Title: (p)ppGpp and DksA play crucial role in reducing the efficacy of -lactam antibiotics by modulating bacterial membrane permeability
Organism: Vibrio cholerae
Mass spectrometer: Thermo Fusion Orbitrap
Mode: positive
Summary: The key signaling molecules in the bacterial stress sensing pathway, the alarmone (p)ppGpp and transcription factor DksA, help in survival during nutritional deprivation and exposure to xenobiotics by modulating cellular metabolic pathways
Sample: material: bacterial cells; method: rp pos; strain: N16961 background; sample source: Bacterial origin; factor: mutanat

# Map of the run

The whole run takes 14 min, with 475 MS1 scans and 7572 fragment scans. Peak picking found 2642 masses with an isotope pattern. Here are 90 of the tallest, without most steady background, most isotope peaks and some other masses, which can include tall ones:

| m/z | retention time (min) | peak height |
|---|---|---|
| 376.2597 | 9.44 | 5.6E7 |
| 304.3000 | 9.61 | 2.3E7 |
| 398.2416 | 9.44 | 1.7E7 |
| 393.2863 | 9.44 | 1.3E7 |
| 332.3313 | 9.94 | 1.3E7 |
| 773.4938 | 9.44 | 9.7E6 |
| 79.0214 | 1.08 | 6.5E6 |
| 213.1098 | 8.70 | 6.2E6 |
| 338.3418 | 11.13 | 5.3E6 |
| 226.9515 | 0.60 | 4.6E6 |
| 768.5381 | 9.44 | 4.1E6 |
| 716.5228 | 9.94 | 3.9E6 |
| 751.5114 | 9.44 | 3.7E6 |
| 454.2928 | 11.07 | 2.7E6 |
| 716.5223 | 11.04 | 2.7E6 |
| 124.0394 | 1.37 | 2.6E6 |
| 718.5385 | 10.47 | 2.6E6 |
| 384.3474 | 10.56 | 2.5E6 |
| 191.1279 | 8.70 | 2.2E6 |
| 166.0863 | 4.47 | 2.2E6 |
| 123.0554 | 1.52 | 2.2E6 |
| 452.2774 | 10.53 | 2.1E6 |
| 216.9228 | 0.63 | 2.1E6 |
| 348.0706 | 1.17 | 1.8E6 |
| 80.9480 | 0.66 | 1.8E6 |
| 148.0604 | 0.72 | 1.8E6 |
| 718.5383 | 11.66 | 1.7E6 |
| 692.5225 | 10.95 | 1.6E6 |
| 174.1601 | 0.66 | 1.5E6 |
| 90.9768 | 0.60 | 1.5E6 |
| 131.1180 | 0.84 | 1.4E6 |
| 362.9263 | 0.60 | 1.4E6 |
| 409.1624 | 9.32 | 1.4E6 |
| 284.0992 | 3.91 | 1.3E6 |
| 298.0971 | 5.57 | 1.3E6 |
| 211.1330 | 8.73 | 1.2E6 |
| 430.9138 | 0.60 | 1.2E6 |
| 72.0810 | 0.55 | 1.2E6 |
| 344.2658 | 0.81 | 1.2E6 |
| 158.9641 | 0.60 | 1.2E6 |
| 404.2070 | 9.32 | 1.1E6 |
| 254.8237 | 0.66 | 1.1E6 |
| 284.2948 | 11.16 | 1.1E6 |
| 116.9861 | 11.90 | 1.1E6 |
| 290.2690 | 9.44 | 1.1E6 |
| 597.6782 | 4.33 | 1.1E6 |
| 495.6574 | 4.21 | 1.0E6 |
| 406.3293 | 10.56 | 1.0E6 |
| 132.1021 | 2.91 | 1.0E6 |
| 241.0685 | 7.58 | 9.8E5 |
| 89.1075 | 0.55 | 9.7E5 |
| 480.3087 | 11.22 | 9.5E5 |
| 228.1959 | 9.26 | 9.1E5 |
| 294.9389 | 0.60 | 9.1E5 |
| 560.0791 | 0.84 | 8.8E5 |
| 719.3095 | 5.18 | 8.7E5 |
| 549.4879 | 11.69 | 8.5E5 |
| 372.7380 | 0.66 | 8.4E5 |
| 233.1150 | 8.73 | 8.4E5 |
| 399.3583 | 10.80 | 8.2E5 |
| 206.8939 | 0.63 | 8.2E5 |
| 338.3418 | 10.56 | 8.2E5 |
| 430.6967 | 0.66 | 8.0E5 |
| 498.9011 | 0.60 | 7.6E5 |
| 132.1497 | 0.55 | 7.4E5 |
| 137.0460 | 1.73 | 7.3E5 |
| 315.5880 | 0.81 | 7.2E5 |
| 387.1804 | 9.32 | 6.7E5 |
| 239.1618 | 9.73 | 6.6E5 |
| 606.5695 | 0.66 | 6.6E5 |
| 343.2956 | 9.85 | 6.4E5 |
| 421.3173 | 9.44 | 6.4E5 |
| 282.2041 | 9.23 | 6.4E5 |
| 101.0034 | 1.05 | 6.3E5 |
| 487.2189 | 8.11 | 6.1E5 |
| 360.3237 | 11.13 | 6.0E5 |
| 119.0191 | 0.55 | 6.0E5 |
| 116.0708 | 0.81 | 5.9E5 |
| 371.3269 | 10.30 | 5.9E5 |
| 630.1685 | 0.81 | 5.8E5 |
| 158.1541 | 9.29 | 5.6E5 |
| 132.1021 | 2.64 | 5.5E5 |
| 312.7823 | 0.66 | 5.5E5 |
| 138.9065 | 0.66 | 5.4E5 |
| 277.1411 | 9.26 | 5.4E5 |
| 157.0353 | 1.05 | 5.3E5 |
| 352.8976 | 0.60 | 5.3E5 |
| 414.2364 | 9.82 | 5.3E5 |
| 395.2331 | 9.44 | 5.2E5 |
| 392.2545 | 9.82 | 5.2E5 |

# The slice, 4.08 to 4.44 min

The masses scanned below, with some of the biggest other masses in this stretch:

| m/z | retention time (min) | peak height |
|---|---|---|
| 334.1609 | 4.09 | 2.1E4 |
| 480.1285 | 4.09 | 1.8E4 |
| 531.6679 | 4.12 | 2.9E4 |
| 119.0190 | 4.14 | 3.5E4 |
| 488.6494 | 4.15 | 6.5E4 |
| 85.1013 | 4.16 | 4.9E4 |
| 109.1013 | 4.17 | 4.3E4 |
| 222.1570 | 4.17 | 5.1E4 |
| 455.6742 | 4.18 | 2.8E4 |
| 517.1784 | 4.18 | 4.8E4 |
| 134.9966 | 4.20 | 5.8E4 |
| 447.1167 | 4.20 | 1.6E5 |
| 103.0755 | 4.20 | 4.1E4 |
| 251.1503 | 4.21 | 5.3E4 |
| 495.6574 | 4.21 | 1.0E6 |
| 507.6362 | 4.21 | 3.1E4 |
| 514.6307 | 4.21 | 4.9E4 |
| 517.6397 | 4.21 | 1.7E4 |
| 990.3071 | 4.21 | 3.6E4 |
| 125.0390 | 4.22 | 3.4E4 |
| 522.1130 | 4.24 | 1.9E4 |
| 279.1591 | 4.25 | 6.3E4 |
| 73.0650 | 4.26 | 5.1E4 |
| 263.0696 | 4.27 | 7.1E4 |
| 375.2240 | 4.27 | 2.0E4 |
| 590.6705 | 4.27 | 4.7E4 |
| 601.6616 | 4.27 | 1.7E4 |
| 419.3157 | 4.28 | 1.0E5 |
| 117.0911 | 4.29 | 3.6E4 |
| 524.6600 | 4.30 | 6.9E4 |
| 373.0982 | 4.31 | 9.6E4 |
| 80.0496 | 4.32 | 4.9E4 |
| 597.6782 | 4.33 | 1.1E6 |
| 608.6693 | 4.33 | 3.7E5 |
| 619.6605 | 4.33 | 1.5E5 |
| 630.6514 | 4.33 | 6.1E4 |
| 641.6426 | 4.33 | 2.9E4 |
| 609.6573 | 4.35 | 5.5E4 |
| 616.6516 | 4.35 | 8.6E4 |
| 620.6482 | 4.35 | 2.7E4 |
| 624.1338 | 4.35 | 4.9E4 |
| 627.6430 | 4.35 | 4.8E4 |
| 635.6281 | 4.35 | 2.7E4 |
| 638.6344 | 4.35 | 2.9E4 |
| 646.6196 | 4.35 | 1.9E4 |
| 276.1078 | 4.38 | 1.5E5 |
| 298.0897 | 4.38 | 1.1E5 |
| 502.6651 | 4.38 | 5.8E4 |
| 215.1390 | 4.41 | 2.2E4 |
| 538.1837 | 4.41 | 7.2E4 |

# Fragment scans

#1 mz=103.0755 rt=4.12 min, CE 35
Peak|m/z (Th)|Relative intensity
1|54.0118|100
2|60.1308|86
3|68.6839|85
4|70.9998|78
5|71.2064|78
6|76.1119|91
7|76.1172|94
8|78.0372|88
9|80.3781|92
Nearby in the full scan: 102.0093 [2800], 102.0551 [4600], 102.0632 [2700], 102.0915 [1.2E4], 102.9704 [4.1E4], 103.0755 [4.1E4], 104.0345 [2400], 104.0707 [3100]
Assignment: Ion C5H11O2+, likely [M+H]+ of C5H10O2; structure open. Much of the strong signal is not assigned to this ion. The spectrum may be mixed.

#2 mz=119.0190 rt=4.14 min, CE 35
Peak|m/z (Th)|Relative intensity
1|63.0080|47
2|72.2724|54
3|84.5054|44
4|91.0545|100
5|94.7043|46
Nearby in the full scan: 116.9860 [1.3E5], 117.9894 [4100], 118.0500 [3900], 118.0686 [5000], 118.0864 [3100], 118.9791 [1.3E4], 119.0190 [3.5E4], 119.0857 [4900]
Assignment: Likely magnesium adduct ion: MgC2H7O4+. A better scan would help confirm this. (p = 0.73)

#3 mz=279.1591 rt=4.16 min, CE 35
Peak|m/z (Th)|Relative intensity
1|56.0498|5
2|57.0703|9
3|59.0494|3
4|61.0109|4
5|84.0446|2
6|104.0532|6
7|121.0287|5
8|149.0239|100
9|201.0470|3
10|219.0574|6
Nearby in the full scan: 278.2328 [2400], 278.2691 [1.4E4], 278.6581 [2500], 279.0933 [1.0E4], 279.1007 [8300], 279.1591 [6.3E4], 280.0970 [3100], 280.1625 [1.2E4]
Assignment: [M+H]+ of C16H22O4; probably Dibutyl phthalate, CCCCOC(=O)c1ccccc1C(=O)OCCCC or a near isomer. (p = 0.74). Class: Benzene and substituted derivatives. A better scan would help confirm this.
Peak formulas, by exact mass:
57.0703: C4H9+
121.0287: C7H5O2+
149.0239: C8H5O3+

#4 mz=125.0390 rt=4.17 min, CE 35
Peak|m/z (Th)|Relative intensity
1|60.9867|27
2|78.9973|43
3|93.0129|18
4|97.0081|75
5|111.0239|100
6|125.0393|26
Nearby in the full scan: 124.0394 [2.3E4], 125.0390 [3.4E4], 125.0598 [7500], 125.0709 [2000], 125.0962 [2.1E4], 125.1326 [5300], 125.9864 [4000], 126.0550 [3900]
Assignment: Likely aluminium adduct ion: AlC2H10O4+. (p = 0.86) The spectrum may be mixed.

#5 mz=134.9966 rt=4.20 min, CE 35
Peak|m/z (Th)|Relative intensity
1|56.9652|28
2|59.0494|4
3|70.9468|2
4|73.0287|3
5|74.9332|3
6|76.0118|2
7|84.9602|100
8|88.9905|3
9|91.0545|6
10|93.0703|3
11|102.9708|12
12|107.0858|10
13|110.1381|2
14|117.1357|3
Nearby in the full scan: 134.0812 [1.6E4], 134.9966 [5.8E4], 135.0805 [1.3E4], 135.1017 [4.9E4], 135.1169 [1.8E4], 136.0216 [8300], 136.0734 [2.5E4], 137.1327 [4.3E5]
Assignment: Likely calcium adduct ion: CaC2H7O4+. (p = 0.78) The spectrum may be mixed.

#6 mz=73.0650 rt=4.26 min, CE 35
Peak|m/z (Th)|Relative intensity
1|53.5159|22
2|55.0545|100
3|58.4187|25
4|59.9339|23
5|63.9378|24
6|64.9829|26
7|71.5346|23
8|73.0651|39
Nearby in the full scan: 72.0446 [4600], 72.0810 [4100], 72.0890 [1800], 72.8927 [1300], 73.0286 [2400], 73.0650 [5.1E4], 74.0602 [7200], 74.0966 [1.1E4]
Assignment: The ion is C4H9O+. Much of the strong signal is not assigned to this ion.

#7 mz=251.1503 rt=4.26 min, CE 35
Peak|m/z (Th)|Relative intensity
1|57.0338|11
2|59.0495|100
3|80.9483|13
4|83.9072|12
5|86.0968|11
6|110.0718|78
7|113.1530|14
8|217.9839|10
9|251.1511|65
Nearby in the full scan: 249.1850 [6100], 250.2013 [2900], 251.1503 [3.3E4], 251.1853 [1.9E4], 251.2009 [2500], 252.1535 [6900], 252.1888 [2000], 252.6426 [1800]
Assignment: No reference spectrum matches. Ranked ion formulas (unconfirmed): C12H19N4O2+, score 0.70. Under C12H19N4O2+: assigned ions: 110.0718 C5H8N3+, 86.0968 C5H12N+, 59.0495 C3H7O+, 57.0338 C3H5O+.

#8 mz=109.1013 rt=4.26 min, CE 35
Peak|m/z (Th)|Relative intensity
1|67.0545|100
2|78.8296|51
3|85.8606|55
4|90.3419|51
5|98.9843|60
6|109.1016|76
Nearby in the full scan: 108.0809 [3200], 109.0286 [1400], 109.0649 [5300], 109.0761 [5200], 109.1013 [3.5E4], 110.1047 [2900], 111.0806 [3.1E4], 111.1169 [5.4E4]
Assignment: The ion is C8H13+. A better scan would help confirm this. Much of the strong signal is not assigned to this ion.

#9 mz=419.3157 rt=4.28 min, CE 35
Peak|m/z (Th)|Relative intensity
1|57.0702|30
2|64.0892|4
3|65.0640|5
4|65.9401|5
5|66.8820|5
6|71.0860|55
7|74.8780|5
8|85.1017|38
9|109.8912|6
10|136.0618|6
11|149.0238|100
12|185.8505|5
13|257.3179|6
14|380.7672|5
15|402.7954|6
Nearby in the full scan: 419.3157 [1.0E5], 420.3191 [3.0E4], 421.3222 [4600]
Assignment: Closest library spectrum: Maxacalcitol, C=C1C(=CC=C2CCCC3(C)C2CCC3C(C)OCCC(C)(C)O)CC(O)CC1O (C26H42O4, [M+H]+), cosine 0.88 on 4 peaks; too weak to name it. Ranked ion formulas (unconfirmed): C26H43O4+, score 0.87. The first would be C26H42O4 as [M+H]+. Under C26H43O4+: fragment formulas: 149.0238 C8H5O3+, 85.1017 C6H13+, 71.0860 C5H11+, 57.0702 C4H9+.

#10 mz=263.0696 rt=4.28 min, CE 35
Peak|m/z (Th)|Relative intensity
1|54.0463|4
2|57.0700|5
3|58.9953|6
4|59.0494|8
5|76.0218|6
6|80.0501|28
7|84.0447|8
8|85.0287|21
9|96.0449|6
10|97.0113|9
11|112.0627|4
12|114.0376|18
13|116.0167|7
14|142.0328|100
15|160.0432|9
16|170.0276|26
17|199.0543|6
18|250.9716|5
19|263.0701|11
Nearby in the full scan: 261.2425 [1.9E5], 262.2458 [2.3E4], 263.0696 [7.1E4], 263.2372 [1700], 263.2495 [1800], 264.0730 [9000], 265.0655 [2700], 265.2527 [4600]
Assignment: The ion is C9H15N2O5S+. (p = 0.99). Class: Carboxylic acids and derivatives.
Possible structures for C9H16N2O6S [M+H-H2O]+ (probability):
0.16 O=C(O)CCC(O)NC(CS)C(=O)NCC(=O)O (in silico)
0.84 not listed
Peak formulas, by exact mass:
57.0700: C4H9+
58.9953: C2H3S+
59.0494: C3H7O+
76.0218: C2H6NS+
80.0501: C5H6N+
84.0447: C4H6NO+
85.0287: C4H5O2+
96.0449: C5H6NO+
97.0113: C5H5S+
114.0376: C5H8NS+
116.0167: C4H6NOS+
142.0328: C6H8NOS+
160.0432: C6H10NO2S+
170.0276: C7H8NO2S+
199.0543: C8H11N2O2S+
263.0701: precursor

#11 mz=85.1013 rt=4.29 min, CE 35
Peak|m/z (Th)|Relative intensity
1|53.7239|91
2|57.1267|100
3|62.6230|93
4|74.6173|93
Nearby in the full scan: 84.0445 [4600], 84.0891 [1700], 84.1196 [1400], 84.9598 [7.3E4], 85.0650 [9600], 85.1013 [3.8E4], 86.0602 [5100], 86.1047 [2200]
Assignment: Ion formula probably C6H13+. A better scan would help confirm this. Much of the strong signal is not assigned to this ion. The spectrum may be mixed.

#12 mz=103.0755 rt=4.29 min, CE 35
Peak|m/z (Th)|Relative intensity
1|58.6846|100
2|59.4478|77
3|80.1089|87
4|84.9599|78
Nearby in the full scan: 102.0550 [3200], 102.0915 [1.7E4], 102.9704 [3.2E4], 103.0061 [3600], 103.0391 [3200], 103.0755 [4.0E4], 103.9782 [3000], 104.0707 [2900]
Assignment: Ion formula probably C5H11O2+. A better scan would help confirm this. Much of the strong signal is not assigned to this ion.

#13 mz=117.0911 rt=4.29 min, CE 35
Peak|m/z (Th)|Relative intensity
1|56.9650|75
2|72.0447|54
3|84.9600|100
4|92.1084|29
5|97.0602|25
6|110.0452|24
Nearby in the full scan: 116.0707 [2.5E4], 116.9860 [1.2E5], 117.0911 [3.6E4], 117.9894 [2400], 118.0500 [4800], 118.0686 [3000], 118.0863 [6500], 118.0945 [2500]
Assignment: Ion C6H13O2+, likely [M+H]+ of C6H12O2; structure open. Much of the strong signal is not assigned to this ion. The spectrum may be mixed.

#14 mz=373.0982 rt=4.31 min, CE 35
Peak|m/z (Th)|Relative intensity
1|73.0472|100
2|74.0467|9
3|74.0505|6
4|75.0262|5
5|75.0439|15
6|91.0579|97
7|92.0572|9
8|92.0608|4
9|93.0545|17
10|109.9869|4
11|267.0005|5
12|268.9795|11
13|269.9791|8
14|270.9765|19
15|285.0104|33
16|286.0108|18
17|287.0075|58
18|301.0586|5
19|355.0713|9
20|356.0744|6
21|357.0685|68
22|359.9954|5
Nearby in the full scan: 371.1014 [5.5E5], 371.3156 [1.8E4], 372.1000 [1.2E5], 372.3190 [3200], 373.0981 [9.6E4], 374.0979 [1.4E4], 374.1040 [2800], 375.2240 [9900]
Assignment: Likely siloxane background ion. (p = 0.95)

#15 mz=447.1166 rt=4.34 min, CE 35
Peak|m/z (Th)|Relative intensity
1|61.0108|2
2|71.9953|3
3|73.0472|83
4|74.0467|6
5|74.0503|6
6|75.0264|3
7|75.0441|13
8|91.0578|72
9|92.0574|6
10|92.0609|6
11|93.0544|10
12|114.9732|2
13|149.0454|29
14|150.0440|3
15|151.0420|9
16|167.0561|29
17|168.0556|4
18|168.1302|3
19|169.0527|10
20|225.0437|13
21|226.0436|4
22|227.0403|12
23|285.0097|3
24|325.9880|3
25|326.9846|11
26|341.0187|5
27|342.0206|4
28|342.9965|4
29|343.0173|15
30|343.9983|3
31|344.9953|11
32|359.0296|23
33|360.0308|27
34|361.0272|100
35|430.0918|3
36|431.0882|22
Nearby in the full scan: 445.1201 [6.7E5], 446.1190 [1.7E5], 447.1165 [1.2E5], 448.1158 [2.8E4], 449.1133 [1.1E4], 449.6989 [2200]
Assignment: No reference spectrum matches. Formula: undetermined. Low-mass fragments fit 149.0454 C5H9O5+, 75.0441 C3H7O2+.

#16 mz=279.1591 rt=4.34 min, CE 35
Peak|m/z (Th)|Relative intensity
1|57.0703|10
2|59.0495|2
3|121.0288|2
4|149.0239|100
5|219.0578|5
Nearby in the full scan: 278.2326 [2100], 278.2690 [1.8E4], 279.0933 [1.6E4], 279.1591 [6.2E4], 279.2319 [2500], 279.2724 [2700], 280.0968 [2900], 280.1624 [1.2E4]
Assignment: [M+H]+ of C16H22O4; probably Dibutyl phthalate, CCCCOC(=O)c1ccccc1C(=O)OCCCC or a near isomer. (p = 0.82). Class: Benzene and substituted derivatives.
Peak formulas, by exact mass:
57.0703: C4H9+
149.0239: C8H5O3+

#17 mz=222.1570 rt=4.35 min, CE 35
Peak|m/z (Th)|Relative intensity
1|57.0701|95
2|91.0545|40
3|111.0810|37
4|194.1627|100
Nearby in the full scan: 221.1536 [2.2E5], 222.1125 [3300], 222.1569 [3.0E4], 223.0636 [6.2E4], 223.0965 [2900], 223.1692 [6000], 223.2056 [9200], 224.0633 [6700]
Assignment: The ion is C14H21O2+. What was isolated is the M+1 isotope of that ion. (p = 0.96)

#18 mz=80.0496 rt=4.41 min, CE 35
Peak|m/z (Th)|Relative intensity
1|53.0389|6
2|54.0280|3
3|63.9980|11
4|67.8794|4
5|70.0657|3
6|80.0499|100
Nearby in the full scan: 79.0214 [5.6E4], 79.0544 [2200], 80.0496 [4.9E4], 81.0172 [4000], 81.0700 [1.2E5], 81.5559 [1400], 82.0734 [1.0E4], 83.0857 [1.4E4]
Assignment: Ion formula probably C5H6N+.

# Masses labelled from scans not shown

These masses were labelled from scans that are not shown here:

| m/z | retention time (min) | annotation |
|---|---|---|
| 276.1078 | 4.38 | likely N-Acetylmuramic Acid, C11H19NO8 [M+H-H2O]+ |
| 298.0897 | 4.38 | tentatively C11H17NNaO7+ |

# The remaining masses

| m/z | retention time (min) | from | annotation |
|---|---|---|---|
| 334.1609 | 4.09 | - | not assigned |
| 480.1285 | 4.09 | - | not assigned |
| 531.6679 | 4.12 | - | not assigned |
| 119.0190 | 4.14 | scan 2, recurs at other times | probably a magnesium adduct ion (perhaps background, or a peak's tail) |
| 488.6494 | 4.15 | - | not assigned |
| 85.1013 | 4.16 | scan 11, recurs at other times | tentatively C6H13+ (the spectrum may be mixed) (perhaps background, or a peak's tail) |
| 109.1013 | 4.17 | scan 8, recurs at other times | probably C8H13+ (the spectrum may be mixed) (perhaps background, or a peak's tail) |
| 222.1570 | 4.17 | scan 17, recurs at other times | perhaps an isotope peak of C14H21O2+ (perhaps background, or a peak's tail) |
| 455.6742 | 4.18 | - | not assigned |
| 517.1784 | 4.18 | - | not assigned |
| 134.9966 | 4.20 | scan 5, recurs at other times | probably a calcium adduct ion (perhaps background, or a peak's tail) |
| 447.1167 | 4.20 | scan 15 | not assigned |
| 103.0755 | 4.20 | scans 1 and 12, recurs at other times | probably C5H10O2 [M+H]+ (the spectrum may be mixed) (perhaps background, or a peak's tail) |
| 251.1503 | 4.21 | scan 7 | not assigned |
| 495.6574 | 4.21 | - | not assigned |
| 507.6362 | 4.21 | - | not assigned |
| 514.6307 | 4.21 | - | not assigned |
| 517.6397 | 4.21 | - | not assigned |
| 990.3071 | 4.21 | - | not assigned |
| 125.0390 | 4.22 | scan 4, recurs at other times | probably an aluminium adduct ion (perhaps background, or a peak's tail) |
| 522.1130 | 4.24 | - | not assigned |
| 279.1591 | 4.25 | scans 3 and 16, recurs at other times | likely Dibutyl phthalate or an isomer, C16H22O4 [M+H]+, usually a lab contaminant (perhaps background, or a peak's tail) |
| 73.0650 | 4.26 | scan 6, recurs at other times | probably C4H9O+ (the spectrum may be mixed) (perhaps background, or a peak's tail) |
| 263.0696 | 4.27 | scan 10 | C9H15N2O5S+ |
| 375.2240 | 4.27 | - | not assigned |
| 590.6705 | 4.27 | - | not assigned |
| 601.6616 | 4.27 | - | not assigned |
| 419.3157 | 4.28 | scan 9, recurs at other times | not assigned (perhaps background, or a peak's tail) |
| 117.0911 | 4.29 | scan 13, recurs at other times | probably C6H12O2 [M+H]+ (the spectrum may be mixed) (perhaps background, or a peak's tail) |
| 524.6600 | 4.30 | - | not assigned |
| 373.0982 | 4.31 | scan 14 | probably a siloxane background ion |
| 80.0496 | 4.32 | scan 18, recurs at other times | tentatively C5H6N+ (perhaps background, or a peak's tail) |
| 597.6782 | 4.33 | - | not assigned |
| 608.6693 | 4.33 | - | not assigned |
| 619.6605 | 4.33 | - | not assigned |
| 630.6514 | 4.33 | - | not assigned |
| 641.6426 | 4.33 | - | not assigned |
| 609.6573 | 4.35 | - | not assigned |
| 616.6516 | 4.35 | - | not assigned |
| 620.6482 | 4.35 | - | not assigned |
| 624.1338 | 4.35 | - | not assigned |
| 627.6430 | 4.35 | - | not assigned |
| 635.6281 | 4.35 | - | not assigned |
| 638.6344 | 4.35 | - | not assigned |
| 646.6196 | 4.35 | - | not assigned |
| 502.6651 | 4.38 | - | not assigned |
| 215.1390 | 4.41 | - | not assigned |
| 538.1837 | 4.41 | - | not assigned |